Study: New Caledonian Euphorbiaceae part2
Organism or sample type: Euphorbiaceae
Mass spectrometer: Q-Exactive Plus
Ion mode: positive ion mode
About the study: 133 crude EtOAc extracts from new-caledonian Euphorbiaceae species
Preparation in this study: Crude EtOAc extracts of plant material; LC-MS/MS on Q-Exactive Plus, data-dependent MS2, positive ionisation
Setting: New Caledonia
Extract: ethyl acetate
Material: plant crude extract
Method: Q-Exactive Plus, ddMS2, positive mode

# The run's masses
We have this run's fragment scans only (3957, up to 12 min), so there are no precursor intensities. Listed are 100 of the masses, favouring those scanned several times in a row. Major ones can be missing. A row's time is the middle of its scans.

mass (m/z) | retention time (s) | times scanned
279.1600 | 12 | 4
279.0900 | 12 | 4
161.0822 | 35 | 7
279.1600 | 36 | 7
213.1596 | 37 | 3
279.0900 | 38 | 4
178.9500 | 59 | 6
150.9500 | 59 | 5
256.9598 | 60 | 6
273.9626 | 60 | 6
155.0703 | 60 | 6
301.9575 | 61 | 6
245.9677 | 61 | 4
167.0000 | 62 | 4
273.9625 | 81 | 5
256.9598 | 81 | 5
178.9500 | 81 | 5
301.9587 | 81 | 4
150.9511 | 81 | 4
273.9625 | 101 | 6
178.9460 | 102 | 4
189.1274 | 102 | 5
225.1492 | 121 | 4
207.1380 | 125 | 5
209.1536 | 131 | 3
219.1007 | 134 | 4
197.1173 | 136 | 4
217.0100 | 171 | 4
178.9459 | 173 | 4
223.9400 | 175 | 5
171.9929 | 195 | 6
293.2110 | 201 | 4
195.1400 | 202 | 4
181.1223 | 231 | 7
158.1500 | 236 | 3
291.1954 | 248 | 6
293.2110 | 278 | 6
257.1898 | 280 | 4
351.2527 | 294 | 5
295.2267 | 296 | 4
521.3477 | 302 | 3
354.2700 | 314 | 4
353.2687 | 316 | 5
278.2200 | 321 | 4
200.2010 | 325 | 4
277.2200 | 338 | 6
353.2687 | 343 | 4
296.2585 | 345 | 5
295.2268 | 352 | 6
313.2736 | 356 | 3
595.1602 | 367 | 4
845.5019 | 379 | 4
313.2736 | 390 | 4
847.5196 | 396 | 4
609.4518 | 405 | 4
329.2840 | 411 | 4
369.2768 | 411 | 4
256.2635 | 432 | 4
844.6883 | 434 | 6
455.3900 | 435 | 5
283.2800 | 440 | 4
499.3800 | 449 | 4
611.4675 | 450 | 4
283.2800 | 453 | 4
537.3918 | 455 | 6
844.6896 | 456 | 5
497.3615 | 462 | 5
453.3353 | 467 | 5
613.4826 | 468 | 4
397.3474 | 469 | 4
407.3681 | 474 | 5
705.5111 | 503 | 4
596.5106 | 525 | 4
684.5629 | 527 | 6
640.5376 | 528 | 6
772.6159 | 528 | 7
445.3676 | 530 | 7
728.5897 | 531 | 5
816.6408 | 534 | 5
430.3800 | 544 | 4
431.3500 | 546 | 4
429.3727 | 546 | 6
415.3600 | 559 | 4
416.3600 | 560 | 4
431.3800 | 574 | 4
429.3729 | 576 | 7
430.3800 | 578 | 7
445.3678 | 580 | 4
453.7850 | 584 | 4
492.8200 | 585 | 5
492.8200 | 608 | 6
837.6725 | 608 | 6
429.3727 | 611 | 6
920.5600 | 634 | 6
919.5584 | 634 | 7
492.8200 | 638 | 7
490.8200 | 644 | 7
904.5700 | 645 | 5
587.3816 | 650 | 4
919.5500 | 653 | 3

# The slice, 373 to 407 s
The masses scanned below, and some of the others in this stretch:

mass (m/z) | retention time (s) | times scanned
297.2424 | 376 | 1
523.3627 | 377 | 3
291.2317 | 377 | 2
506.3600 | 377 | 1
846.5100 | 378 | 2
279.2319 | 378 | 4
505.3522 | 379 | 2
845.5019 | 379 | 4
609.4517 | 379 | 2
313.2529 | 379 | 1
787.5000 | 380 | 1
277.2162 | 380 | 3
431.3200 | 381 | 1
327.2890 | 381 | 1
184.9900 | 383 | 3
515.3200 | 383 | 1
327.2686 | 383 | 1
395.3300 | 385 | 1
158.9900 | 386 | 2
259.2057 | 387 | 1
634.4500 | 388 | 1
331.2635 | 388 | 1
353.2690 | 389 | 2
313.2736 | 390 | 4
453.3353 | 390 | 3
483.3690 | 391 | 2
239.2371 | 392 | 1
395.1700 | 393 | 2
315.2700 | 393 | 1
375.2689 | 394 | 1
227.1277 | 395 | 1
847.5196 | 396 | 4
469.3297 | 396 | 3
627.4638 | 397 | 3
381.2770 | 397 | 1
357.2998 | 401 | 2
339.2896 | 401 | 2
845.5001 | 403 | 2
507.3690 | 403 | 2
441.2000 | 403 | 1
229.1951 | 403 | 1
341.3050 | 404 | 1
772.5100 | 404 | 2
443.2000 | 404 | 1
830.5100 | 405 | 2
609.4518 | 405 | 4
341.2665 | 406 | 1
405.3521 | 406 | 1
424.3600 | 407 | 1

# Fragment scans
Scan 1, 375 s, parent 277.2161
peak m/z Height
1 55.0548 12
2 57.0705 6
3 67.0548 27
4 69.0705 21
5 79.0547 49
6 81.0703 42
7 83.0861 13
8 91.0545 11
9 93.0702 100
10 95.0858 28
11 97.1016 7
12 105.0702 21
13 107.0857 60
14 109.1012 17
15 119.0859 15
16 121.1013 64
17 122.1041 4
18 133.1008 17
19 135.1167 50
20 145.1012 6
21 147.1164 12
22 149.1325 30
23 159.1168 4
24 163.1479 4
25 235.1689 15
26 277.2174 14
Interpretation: Assigned product ions: 149.1325 C11H17+, 107.0857 C8H11+, 95.0858 C7H11+, 93.0702 C7H9+, 81.0703 C6H9+, 79.0547 C6H7+. Lipid FA 18:3;O (C18H30O3, [M+H-H2O]+), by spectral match. The places of the oxygens and of any double bond are not determined. Belongs to fatty acid.

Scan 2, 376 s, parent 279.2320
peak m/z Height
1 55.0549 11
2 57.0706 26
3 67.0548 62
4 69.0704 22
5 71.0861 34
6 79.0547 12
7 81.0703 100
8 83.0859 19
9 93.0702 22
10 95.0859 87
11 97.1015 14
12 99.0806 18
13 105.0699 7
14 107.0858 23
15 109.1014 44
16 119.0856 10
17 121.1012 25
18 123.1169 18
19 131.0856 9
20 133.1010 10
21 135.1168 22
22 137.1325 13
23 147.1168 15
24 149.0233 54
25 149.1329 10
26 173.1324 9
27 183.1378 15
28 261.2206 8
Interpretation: Assigned product ions: 109.1014 C8H13+, 95.0859 C7H11+, 81.0703 C6H9+, 67.0548 C5H7+. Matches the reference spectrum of FA 18:2;O: C18H32O3, ion [M+H-H2O]+. Compound class: fatty acid.

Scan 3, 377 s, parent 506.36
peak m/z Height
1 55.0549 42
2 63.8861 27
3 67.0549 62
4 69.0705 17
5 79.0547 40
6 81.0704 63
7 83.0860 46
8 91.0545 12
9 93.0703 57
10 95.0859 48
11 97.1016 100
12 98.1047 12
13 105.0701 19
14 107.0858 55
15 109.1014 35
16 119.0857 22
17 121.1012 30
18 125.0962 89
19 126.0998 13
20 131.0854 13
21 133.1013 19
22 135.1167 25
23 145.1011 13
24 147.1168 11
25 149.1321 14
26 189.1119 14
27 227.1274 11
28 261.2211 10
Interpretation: Low-mass fragments fit 125.0962 C8H13O+, 97.1016 C7H13+, 93.0703 C7H9+, 81.0704 C6H9+, 67.0549 C5H7+.

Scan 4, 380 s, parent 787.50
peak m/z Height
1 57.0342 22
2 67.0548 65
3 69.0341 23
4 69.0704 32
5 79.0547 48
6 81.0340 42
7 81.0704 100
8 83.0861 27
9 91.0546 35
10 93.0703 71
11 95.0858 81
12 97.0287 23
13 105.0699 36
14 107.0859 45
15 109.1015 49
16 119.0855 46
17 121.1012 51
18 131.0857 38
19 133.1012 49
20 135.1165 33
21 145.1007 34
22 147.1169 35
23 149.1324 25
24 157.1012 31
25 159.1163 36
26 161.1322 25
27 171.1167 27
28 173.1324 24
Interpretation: Low-mass fragments fit 109.1015 C8H13+, 95.0858 C7H11+, 93.0703 C7H9+, 81.0704 C6H9+, 67.0548 C5H7+.

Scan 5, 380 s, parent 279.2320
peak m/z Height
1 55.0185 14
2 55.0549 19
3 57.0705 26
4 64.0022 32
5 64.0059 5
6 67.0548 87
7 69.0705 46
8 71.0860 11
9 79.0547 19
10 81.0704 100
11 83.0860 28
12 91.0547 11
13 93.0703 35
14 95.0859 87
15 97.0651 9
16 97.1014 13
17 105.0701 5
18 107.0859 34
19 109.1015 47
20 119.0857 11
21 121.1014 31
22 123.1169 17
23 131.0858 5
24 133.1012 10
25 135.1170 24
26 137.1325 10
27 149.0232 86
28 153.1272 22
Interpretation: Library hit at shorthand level: FA 18:2;O | C18H32O3 | [M+H-H2O]+. Compound class: fatty acid.

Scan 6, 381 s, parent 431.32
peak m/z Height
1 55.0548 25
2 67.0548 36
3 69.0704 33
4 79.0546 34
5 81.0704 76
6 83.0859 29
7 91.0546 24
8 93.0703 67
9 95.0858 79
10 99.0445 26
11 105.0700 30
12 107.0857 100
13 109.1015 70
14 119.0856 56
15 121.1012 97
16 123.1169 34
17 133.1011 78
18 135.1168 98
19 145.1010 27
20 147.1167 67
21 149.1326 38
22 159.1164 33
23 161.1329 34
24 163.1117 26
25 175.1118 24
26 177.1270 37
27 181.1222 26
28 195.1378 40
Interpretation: Low-mass fragments fit 147.1167 C11H15+, 109.1015 C8H13+, 107.0857 C8H11+, 95.0858 C7H11+, 81.0704 C6H9+.

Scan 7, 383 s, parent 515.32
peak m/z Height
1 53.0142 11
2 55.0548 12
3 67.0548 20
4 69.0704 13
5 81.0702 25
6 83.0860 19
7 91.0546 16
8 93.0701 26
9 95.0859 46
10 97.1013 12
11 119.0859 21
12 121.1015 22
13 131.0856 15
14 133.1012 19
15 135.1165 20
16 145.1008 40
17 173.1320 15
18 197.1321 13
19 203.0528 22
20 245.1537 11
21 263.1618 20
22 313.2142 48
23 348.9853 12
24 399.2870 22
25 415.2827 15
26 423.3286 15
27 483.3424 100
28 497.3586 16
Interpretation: Low-mass fragments fit 119.0859 C9H11+, 95.0859 C7H11+, 93.0701 C7H9+, 81.0702 C6H9+, 67.0548 C5H7+.

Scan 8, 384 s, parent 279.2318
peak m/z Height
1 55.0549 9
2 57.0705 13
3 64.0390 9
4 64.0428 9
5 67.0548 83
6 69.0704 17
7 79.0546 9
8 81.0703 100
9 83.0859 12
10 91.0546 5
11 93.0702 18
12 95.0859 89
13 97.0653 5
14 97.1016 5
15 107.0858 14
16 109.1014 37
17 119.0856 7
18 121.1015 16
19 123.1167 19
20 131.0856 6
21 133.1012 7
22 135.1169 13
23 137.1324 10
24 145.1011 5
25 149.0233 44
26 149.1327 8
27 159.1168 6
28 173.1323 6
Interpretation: Fragments: 95.0859 C7H11+, 81.0703 C6H9+. [M+H-H2O]+ of FA 18:2;O, C18H32O3; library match, given at the level the spectrum supports. Belongs to fatty acid.

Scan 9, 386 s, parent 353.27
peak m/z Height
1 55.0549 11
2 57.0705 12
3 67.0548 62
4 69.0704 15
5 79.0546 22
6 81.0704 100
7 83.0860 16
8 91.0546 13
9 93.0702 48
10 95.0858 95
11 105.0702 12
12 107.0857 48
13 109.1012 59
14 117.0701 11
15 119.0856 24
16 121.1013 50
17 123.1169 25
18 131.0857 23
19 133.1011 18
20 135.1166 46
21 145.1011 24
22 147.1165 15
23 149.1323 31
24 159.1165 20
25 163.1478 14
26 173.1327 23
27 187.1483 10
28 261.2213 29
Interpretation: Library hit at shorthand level: MG 18:3 | C21H36O4 | [M+H]+. Class: monoacylglycerol.

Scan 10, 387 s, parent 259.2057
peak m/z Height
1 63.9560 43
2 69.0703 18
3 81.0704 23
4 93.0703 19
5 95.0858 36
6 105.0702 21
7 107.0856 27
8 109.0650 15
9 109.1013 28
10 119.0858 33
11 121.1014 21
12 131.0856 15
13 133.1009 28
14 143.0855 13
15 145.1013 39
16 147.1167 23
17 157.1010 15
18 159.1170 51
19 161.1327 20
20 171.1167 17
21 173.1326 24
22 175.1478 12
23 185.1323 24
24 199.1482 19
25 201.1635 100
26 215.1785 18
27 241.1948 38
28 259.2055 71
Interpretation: Low-mass fragments fit 159.1170 C12H15+, 145.1013 C11H13+, 119.0858 C9H11+, 109.1013 C8H13+, 95.0858 C7H11+.

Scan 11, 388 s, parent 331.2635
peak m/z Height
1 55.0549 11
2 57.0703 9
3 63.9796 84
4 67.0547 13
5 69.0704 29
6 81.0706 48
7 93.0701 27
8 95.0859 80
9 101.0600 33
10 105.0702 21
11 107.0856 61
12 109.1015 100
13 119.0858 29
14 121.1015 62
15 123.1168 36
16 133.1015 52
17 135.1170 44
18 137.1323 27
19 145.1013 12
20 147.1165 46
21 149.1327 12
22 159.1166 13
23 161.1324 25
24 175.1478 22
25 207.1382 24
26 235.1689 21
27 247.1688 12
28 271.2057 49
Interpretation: Low-mass fragments fit 147.1165 C11H15+, 109.1015 C8H13+, 107.0856 C8H11+, 95.0859 C7H11+, 81.0706 C6H9+.

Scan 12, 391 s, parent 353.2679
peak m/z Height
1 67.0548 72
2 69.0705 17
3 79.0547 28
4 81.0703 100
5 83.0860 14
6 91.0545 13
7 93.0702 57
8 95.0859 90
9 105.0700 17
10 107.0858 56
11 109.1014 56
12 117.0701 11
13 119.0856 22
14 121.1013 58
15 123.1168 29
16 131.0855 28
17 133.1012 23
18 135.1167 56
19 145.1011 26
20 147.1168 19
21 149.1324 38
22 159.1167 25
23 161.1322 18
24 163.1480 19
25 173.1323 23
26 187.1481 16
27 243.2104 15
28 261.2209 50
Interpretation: C21H36O4, seen as [M+H]+: MG 18:3. (monoacylglycerol)

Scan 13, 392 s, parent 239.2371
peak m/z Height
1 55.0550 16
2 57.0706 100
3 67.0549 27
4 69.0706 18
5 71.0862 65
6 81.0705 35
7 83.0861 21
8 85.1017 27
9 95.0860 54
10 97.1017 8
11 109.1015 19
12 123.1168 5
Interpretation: Low-mass fragments fit 95.0860 C7H11+, 85.1017 C6H13+, 83.0861 C6H11+, 81.0705 C6H9+, 71.0862 C5H11+.

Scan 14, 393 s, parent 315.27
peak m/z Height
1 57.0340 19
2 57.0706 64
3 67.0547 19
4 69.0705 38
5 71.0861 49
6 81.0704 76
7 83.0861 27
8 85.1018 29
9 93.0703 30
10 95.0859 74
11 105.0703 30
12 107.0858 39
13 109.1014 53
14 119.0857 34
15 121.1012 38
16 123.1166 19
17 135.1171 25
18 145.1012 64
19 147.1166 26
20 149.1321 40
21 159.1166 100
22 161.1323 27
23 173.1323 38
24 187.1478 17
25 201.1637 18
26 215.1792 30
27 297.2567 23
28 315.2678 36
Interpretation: Low-mass fragments fit 159.1166 C12H15+, 145.1012 C11H13+, 109.1014 C8H13+, 95.0859 C7H11+, 81.0704 C6H9+.

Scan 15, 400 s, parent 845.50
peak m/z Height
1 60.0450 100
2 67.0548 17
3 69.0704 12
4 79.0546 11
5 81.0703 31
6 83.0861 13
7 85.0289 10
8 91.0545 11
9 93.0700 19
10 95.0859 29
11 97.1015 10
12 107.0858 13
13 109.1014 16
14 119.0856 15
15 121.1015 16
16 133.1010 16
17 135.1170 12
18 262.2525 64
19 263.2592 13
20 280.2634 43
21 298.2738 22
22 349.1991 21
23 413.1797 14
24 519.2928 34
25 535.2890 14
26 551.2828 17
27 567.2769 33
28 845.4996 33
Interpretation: Low-mass fragments fit 95.0859 C7H11+, 93.0700 C7H9+, 81.0703 C6H9+, 67.0548 C5H7+, 60.0450 C2H6NO+.

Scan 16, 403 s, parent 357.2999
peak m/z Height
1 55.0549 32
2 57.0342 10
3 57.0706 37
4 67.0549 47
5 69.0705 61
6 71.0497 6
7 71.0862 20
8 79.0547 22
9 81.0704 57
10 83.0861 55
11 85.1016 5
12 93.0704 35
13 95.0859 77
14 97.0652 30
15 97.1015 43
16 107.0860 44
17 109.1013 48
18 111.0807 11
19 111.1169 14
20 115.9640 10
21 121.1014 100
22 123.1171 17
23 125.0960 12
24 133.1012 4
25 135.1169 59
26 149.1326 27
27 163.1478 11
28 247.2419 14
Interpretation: [M+H]+ of MG 18:1, C21H40O4; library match, given at the level the spectrum supports. The chain is known only by its carbons and double bonds. Compound class: monoacylglycerol.

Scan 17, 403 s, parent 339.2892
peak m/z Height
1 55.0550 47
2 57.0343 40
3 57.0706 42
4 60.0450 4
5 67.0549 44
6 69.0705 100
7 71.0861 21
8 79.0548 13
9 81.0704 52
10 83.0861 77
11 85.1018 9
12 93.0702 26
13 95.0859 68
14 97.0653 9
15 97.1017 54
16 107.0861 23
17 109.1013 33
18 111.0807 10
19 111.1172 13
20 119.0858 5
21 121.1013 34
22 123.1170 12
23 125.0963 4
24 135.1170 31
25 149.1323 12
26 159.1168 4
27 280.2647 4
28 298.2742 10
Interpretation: Appears at about the same time as scan 16, and together they fit one molecule, C21H40O4, as [M+H]+ there and [M+H-H2O]+ here. MG 18:1, C21H40O4, [M+H-H2O]+ (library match). Class: monoacylglycerol.

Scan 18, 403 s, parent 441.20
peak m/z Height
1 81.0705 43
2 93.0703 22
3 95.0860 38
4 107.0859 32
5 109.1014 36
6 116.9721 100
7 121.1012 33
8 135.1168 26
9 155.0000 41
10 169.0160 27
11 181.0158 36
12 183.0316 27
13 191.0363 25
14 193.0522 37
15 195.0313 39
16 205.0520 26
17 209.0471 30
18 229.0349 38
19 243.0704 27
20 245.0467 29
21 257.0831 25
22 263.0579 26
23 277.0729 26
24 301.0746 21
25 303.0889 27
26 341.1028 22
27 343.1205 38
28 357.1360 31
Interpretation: Low-mass fragments fit 109.1014 C8H13+, 107.0859 C8H11+, 95.0860 C7H11+, 93.0703 C7H9+, 81.0705 C6H9+.

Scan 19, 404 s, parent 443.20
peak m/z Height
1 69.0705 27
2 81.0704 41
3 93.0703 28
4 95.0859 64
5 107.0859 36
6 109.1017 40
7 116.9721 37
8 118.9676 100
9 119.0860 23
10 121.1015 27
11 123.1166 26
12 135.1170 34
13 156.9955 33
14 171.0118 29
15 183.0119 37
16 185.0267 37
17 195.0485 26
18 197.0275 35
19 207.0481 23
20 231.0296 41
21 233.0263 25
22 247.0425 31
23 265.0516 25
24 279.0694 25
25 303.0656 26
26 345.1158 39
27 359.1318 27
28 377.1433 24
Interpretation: Low-mass fragments fit 109.1017 C8H13+, 107.0859 C8H11+, 95.0859 C7H11+, 93.0703 C7H9+, 81.0704 C6H9+.

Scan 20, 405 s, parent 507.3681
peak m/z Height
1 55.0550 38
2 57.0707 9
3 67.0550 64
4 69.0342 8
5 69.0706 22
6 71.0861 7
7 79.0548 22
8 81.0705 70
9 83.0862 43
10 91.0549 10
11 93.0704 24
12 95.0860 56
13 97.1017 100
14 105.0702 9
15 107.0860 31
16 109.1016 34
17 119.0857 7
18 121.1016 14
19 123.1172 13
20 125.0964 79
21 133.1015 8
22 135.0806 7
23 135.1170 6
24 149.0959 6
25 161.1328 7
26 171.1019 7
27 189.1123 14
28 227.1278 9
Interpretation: Low-mass fragments fit 125.0964 C8H13O+, 97.1017 C7H13+, 95.0860 C7H11+, 83.0862 C6H11+, 81.0705 C6H9+.

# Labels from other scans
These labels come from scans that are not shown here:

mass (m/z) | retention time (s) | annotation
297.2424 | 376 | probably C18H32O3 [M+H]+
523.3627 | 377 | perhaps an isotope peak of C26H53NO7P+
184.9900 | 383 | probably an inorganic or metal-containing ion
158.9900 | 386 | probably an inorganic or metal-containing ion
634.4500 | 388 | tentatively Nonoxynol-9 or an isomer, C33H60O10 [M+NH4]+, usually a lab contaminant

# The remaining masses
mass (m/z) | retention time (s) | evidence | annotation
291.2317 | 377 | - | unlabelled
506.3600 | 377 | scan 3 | unlabelled
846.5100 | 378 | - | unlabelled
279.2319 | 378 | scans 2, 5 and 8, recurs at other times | putatively FA 18:2;O, C18H32O3 [M+H-H2O]+ (perhaps background, or a peak's tail)
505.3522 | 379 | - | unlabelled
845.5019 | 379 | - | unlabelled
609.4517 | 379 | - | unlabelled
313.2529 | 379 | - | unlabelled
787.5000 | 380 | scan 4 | unlabelled
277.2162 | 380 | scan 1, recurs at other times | putatively FA 18:3;O, C18H30O3 [M+H-H2O]+ (perhaps background, or a peak's tail)
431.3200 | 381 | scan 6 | unlabelled
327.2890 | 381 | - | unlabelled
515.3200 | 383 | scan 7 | unlabelled
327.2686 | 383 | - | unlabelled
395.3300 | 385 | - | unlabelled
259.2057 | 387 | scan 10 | unlabelled
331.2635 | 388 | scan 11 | unlabelled
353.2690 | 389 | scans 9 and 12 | putatively MG 18:3, C21H36O4 [M+H]+
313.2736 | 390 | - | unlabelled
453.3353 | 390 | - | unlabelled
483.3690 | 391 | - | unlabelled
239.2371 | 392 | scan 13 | unlabelled
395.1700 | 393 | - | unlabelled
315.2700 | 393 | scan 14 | unlabelled
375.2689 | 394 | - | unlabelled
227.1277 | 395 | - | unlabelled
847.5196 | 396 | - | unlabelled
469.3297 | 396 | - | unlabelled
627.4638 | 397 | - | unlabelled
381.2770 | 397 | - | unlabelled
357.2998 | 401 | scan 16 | putatively MG 18:1, C21H40O4 [M+H]+
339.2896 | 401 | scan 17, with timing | probably [M+H-H2O]+ of the molecule that gives 357.2998 (putatively MG 18:1)
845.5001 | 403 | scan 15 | unlabelled
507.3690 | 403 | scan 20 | unlabelled
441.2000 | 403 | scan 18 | unlabelled
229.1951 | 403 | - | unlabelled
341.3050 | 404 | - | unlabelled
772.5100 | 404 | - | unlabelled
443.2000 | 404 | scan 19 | unlabelled
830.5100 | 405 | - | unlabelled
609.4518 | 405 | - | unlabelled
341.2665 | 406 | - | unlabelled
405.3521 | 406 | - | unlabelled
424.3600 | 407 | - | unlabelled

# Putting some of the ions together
- At 401 s, 2 masses probably come from one molecule, putatively MG 18:1 (C21H40O4): 357.2998 [M+H]+ and 339.2896 [M+H-H2O]+.